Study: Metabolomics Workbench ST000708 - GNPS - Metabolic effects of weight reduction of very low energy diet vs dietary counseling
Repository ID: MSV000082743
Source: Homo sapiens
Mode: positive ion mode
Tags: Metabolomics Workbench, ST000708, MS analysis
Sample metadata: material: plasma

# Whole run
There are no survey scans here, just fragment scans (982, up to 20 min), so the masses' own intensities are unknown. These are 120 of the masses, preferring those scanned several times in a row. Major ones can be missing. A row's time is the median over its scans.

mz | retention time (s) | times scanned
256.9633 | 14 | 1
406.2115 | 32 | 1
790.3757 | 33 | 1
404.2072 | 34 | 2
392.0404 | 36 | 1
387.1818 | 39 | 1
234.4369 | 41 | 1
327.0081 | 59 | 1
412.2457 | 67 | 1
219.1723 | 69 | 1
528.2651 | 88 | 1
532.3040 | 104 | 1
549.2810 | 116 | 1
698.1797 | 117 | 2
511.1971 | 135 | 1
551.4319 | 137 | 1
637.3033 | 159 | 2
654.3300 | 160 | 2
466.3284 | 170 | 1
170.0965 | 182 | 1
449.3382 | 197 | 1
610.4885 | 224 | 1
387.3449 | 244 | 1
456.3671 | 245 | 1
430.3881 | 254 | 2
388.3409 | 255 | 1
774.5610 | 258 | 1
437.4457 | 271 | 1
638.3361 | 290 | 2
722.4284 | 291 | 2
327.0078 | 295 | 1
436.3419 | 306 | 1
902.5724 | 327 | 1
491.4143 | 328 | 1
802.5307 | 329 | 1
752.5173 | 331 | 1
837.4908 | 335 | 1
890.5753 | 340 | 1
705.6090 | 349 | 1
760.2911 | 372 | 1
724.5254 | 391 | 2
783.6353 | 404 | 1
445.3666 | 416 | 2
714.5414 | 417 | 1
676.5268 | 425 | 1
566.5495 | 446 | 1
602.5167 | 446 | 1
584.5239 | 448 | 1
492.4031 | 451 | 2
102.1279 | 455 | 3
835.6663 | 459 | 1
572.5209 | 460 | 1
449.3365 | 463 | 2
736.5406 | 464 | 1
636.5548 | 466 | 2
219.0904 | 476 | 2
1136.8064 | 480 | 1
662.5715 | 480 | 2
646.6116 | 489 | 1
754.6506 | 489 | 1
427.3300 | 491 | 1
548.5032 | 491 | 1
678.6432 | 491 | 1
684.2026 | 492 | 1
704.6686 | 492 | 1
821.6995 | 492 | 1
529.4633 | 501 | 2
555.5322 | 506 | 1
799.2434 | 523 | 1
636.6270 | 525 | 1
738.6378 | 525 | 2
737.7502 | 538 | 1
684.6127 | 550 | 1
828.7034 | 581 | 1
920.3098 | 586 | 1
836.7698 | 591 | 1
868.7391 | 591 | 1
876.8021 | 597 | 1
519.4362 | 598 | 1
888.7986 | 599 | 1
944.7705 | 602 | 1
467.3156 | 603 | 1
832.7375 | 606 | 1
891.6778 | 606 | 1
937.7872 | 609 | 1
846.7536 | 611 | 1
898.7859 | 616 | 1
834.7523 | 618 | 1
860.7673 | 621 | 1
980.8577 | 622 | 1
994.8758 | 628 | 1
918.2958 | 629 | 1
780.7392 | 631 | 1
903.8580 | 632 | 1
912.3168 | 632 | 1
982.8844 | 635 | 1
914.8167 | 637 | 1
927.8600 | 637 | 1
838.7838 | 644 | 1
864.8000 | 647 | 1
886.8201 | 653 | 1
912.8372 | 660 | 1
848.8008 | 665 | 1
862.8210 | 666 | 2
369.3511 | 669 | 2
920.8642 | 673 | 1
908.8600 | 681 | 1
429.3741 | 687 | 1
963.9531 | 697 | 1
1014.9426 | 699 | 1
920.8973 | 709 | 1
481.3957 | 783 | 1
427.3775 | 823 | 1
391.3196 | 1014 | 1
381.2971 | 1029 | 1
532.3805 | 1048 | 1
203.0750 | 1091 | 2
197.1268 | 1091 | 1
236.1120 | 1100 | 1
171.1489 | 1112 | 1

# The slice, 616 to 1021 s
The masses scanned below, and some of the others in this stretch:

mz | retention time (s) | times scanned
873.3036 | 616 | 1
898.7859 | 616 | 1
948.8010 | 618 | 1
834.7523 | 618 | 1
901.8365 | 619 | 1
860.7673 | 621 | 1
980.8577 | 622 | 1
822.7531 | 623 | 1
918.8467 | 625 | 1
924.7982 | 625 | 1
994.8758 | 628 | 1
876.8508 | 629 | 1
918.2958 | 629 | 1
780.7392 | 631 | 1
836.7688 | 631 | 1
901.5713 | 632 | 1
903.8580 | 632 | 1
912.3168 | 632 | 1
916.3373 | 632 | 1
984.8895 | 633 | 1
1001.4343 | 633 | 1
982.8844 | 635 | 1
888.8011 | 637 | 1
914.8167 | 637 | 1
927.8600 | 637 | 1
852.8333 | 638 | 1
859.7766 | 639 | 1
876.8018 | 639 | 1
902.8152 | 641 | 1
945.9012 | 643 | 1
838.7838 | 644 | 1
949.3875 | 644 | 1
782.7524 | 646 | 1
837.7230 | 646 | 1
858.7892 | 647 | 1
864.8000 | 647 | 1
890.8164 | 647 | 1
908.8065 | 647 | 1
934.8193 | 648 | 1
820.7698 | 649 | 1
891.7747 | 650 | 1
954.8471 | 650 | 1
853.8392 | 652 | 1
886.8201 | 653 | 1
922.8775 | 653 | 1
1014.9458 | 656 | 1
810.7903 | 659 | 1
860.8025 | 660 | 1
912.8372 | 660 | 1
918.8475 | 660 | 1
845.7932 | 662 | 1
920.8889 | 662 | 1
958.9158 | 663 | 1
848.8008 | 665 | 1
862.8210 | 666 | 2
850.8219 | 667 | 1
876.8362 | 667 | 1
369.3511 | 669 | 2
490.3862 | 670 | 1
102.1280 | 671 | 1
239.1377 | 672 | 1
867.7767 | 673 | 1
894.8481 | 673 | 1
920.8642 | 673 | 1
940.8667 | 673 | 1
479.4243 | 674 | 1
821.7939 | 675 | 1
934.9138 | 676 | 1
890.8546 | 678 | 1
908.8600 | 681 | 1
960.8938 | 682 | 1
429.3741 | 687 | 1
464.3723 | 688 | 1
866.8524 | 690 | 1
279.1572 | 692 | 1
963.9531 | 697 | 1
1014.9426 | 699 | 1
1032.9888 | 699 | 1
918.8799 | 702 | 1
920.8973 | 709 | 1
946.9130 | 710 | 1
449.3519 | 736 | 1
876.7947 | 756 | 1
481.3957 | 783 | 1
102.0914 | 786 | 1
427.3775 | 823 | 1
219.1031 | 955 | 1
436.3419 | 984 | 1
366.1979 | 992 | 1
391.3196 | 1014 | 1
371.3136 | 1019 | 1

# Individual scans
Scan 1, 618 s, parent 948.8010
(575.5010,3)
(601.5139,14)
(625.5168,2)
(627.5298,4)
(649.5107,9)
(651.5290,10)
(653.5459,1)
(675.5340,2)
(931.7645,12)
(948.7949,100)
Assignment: Ion formula C61H106NO6+; adduct and structure open.

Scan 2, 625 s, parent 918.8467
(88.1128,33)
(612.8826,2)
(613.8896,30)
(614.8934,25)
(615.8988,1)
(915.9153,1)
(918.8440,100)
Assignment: Ion formula probably C58H112NO6+.

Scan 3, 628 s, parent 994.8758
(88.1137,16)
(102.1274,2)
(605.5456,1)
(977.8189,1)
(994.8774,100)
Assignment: Ion formula probably C64H116NO6+. This scan alone may not settle the call.

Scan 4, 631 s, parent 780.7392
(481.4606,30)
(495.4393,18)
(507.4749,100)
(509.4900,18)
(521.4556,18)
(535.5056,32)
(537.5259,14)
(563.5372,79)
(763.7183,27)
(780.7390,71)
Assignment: C49H98NO5+; most likely C49H94O5 as [M+NH4]+. No structure assigned. Confidence 0.99. Likely class: Glycerolipids.
Peaks:
- m/z 481.4606 C31H61O3+
- m/z 495.4393 C31H59O4+
- m/z 507.4749 C33H63O3+
- m/z 509.4900 C33H65O3+
- m/z 535.5056 C35H67O3+
- m/z 537.5259 C35H69O3+
- m/z 563.5372 C37H71O3+
- m/z 763.7183 C49H95O5+ (loss of NH3)
- m/z 780.7390 precursor

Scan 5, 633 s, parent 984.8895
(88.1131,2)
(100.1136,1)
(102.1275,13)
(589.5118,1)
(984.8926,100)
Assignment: Ion formula probably C63H118NO6+. Confidence 0.85. Likely class: Glycerolipids.

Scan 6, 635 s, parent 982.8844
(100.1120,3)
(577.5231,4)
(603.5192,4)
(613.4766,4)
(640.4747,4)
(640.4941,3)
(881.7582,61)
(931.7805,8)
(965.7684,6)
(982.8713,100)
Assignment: Ion formula probably C63H116NO6+.
Peaks:
- m/z 881.7582 C57H101O6+
- m/z 982.8713 precursor

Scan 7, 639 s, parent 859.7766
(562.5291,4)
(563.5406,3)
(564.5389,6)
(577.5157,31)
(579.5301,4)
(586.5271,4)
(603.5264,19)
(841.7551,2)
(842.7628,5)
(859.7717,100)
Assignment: Ion formula C55H103O6+; adduct and structure open. This scan alone may not settle the call.

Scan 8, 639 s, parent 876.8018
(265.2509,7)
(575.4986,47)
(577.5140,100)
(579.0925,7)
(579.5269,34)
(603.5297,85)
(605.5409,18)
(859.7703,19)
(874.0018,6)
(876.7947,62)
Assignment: [M+NH4]+ of TG 52:2, C55H102O6 (rule-based lipid annotation).
Peaks:
- m/z 265.2509 C18H33O+
- m/z 859.7703 C55H103O6+ (loss of NH3)
- m/z 876.7947 precursor

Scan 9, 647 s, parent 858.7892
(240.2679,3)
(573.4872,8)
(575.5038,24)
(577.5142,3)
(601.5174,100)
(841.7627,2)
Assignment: Ion formula probably C55H104NO5+.
Peaks:
- m/z 573.4872 C37H65O4+
- m/z 575.5038 C37H67O4+
- m/z 601.5174 C39H69O4+

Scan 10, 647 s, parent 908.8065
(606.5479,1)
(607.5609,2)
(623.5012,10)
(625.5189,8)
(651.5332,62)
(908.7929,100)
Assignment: Ion formula probably C59H106NO5+. Another ion of the same compound would help confirm this. Confidence 0.87.
Peaks:
- m/z 623.5012 C41H67O4+
- m/z 625.5189 C41H69O4+
- m/z 651.5332 C43H71O4+

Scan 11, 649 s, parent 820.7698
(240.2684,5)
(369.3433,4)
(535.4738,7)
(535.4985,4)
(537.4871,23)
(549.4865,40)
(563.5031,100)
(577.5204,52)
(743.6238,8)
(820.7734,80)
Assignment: Ion formula probably C52H102NO5+.
Peaks:
- m/z 240.2684 C16H34N+
- m/z 535.4738 C34H63O4+
- m/z 537.4871 C34H65O4+
- m/z 549.4865 C35H65O4+
- m/z 563.5031 C36H67O4+
- m/z 577.5204 C37H69O4+
- m/z 820.7734 precursor

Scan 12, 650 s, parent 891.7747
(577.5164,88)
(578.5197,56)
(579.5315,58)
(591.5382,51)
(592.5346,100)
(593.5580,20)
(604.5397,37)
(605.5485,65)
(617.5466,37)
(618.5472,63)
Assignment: Ion formula C57H104NaO5+; adduct and structure open. Another ion of the same compound would help confirm this.

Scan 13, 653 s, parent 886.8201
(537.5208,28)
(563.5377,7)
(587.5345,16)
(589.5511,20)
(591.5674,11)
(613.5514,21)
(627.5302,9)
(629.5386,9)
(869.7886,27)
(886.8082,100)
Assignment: Ion formula C57H108NO5+; adduct and structure open. Confidence 0.99. Likely class: Glycerolipids.
Peaks:
- m/z 537.5208 C35H69O3+
- m/z 563.5377 C37H71O3+
- m/z 589.5511 C39H73O3+
- m/z 591.5674 C39H75O3+
- m/z 613.5514 C41H73O3+
- m/z 629.5386 C40H71NO4+•

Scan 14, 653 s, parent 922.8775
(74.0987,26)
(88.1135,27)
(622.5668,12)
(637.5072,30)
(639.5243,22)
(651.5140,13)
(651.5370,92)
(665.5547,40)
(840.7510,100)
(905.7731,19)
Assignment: Ion formula probably C58H116NO6+. This scan alone may not settle the call.

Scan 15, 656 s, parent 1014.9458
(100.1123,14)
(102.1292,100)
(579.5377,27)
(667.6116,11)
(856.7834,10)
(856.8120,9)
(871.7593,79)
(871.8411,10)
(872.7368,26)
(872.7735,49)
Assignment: Ion formula probably C65H124NO6+.

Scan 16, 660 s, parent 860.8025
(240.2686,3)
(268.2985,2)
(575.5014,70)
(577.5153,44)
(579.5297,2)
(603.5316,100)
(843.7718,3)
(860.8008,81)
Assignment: C55H106NO5+; most likely C55H102O5 as [M+NH4]+. No structure assigned. Confidence 0.97. Likely class: Glycerolipids.
Peaks:
- m/z 575.5014 C37H67O4+
- m/z 577.5153 C37H69O4+
- m/z 603.5316 C39H71O4+
- m/z 860.8008 precursor

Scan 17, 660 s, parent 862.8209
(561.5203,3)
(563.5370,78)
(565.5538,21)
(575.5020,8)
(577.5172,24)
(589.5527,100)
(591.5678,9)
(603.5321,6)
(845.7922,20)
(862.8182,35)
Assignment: TG O-52:2, C55H104O5, [M+NH4]+ (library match). Belongs to ether triacylglycerol.
Peaks:
- m/z 563.5370 C37H71O3+
- m/z 565.5538 C37H73O3+
- m/z 577.5172 C37H69O4+
- m/z 589.5527 C39H73O3+
- m/z 591.5678 C39H75O3+
- m/z 862.8182 precursor

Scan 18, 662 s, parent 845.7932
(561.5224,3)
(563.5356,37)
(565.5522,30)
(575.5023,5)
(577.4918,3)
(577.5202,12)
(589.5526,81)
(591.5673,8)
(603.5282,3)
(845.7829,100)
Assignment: Elutes with scan 17, and the two masses fit one molecule, C55H104O5, as [M+NH4]+ there and [M+H]+ here. That would make the ion C55H105O5+.
Peaks:
- m/z 561.5224 C37H69O3+
- m/z 563.5356 C37H71O3+
- m/z 565.5522 C37H73O3+
- m/z 575.5023 C37H67O4+
- m/z 577.5202 C37H69O4+
- m/z 589.5526 C39H73O3+
- m/z 591.5673 C39H75O3+

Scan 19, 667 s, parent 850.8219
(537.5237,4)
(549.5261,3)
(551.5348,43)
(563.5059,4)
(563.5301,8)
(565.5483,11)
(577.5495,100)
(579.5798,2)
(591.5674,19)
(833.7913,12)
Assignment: Ion formula C54H108NO5+; adduct and structure open.

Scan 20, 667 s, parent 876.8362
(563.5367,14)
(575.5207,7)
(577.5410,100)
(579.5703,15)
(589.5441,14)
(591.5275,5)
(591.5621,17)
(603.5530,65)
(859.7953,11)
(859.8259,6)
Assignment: Ion formula probably C56H110NO5+. Confidence 0.81.
Peaks:
- m/z 563.5367 C37H71O3+
- m/z 579.5703 C38H75O3+
- m/z 589.5441 C38H71NO3+•

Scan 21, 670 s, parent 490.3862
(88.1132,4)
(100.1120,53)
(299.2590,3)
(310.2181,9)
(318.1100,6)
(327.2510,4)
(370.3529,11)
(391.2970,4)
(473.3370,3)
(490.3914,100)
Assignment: C30H52NO4+; most likely C30H51NO4 as [M+H]+. No structure assigned. Confidence 0.71. Likely class: Steroids and steroid derivatives. This scan alone may not settle the call.
Peaks:
- m/z 100.1120 C6H14N+
- m/z 299.2590 C18H35O3+
- m/z 327.2510 C19H35O4+
- m/z 391.2970 C28H39O+
- m/z 490.3914 precursor

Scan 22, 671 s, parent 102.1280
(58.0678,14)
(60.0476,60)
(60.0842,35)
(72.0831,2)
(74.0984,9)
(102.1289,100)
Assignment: Ion formula probably C6H16N+.

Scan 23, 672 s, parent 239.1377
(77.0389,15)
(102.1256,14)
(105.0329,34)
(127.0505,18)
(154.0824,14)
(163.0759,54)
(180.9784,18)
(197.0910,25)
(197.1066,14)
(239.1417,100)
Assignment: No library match. Ranked ion formulas (unconfirmed): C12H19N2O3+, score 0.10. Losses from the precursor: C3H6 to 197.0910. Small ions: 77.0389 C6H5+.

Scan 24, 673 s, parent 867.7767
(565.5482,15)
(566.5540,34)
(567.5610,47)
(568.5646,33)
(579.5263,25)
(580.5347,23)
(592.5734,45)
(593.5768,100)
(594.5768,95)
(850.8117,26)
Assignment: Ion formula C55H104NaO5+; adduct and structure open. Another ion of the same compound would help confirm this.

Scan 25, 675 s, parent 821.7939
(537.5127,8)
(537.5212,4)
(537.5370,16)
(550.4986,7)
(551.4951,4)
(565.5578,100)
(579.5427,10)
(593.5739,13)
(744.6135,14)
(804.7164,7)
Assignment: Ion formula probably C53H105O5+.
Peaks:
- m/z 537.5212 C35H69O3+
- m/z 565.5578 C37H73O3+

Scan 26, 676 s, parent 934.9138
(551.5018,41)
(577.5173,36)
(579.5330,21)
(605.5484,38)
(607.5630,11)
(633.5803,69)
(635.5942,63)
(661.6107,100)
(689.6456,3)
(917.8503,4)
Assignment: Ion formula probably C60H120NO5+.

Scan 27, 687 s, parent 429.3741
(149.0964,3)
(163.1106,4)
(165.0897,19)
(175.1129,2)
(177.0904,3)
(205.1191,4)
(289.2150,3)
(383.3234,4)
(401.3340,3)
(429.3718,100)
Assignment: Ion formula C29H49O2+; adduct and structure open. This scan alone may not settle the call.

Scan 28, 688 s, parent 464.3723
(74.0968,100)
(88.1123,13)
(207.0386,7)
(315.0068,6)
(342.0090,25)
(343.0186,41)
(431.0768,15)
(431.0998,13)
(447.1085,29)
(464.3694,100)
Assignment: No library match. Formula: undetermined. Small ions: 88.1123 C5H14N+, 74.0968 C4H12N+.

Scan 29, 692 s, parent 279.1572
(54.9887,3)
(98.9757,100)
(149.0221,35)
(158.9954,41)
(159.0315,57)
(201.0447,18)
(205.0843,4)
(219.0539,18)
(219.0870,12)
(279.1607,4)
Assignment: Likely calcium adduct ion: CaC10H27N2O4+. Confidence 0.73.

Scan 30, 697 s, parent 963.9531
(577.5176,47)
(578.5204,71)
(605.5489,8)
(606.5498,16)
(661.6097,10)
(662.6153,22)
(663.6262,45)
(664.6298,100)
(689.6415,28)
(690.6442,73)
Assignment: Ion formula probably C62H124NO5+. What was isolated is the M+1 isotope of that ion.

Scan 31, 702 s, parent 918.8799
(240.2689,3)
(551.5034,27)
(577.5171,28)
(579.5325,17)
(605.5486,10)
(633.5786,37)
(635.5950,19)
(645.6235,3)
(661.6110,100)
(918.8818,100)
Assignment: Ion formula probably C59H116NO5+.
Peaks:
- m/z 551.5034 C35H67O4+
- m/z 577.5171 C37H69O4+
- m/z 579.5325 C37H71O4+
- m/z 605.5486 C39H73O4+
- m/z 633.5786 C41H77O4+
- m/z 635.5950 C41H79O4+
- m/z 661.6110 C43H81O4+
- m/z 918.8818 precursor

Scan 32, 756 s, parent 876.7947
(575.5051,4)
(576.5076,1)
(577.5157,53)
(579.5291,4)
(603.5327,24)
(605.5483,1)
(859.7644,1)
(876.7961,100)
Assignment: C55H106NO6+; most likely C55H102O6 as [M+NH4]+. No structure assigned. Confidence 1.00. Likely class: Glycerolipids.
Peaks:
- m/z 575.5051 C37H67O4+
- m/z 577.5157 C37H69O4+
- m/z 603.5327 C39H71O4+
- m/z 876.7961 precursor

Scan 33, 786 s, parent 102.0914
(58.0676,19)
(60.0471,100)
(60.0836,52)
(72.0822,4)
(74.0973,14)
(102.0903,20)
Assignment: Ion formula probably C5H12NO+.

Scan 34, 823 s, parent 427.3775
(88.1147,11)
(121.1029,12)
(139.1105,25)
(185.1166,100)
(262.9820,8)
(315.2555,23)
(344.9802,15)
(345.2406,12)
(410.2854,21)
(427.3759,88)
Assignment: Ion formula probably C26H51O4+. This spectrum alone may not be enough to confirm it. Confidence 0.63.
Peaks:
- m/z 139.1105 C9H15O+
- m/z 185.1166 C10H17O3+
- m/z 427.3759 precursor

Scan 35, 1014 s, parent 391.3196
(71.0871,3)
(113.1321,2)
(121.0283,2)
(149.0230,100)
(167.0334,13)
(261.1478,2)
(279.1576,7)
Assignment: Ion formula probably C25H43O3+. This spectrum alone may not be enough to confirm it.

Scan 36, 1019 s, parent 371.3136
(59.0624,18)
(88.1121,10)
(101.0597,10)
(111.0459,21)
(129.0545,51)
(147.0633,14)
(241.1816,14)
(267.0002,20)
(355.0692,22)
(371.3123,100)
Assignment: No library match. Formula: undetermined. Small ions: 101.0597 C5H9O2+, 88.1121 C5H14N+.

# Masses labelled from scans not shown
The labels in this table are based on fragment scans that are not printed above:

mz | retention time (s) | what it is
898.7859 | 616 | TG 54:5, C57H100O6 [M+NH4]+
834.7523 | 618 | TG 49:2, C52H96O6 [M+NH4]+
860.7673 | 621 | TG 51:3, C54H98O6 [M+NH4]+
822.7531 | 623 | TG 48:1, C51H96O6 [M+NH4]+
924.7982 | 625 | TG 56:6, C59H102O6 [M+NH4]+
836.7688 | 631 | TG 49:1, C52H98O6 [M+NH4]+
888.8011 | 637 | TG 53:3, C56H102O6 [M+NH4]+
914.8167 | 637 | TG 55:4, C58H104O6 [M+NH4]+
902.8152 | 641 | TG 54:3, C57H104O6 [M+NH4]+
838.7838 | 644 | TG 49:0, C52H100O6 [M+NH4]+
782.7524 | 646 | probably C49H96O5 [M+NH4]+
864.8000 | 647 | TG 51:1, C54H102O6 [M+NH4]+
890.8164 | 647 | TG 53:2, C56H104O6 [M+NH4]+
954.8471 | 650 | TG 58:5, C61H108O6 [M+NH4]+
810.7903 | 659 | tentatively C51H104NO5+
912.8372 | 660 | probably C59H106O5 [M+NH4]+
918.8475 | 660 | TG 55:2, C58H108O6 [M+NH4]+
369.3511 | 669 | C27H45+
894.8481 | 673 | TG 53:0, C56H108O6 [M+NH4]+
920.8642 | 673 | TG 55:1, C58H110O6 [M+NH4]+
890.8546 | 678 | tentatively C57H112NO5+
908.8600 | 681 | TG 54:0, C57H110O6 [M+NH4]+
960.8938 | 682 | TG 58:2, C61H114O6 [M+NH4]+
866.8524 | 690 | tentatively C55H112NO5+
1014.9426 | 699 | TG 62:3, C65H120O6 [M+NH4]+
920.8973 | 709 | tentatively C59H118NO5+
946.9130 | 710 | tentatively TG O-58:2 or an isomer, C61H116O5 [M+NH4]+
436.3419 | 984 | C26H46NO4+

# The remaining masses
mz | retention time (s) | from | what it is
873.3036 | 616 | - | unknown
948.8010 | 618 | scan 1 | probably C61H106NO6+
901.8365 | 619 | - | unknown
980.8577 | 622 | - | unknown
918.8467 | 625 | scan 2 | tentatively C58H112NO6+
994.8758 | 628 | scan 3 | tentatively C64H116NO6+
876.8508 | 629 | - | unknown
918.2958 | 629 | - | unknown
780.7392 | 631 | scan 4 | probably C49H94O5 [M+NH4]+
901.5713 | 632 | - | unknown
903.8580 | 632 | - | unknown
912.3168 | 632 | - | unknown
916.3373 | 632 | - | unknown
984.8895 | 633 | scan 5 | tentatively C63H118NO6+
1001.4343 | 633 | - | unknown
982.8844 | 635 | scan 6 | tentatively C63H116NO6+
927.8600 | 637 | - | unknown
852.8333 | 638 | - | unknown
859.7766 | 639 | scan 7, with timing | probably [M+H]+ of the molecule that gives 876.8018 (TG 52:2)
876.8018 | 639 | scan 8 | TG 52:2, C55H102O6 [M+NH4]+
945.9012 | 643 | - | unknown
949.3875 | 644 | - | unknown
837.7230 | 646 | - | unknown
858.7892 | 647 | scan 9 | tentatively C55H104NO5+
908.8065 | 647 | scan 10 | tentatively C59H106NO5+
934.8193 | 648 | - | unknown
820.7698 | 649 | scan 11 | tentatively C52H102NO5+
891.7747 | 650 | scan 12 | probably C57H104NaO5+
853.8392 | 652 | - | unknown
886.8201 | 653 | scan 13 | C57H108NO5+
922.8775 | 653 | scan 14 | tentatively C58H116NO6+
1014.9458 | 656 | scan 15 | tentatively C65H124NO6+
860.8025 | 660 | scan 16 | probably C55H102O5 [M+NH4]+
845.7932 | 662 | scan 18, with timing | probably [M+H]+ of the molecule that gives 862.8210 (putatively TG O-52:2)
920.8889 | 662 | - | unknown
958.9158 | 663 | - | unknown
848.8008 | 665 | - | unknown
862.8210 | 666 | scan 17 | putatively TG O-52:2, C55H104O5 [M+NH4]+
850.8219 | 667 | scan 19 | probably C54H108NO5+
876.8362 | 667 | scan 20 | tentatively C56H110NO5+
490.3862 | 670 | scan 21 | probably C30H51NO4 [M+H]+
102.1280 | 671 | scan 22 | tentatively C6H16N+
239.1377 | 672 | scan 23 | unknown
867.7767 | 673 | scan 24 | probably C55H104NaO5+
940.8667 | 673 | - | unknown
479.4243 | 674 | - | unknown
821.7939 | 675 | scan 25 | tentatively C53H105O5+
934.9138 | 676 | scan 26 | tentatively C60H120NO5+
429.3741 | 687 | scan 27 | probably C29H49O2+
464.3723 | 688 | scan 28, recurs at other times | unknown (perhaps background, or a peak's tail)
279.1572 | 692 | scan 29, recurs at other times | probably a calcium adduct ion (perhaps background, or a peak's tail)
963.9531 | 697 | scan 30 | perhaps an isotope peak of C62H124NO5+
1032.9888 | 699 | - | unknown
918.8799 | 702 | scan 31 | tentatively C59H116NO5+
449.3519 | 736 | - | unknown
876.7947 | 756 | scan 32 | probably C55H102O6 [M+NH4]+
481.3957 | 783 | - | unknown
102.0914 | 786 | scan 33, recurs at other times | tentatively C5H12NO+ (perhaps background, or a peak's tail)
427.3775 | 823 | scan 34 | tentatively C26H51O4+
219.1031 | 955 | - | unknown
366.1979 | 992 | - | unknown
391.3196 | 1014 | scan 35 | tentatively C25H43O3+
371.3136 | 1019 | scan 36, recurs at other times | unknown (perhaps background, or a peak's tail)

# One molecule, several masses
- At 639 s, 2 masses probably come from one molecule, TG 52:2 (C55H102O6): 876.8018 [M+NH4]+ and 859.7766 [M+H]+.
- At 666 s, 2 masses probably come from one molecule, putatively TG O-52:2 (C55H104O5): 862.8210 [M+NH4]+ and 845.7932 [M+H]+.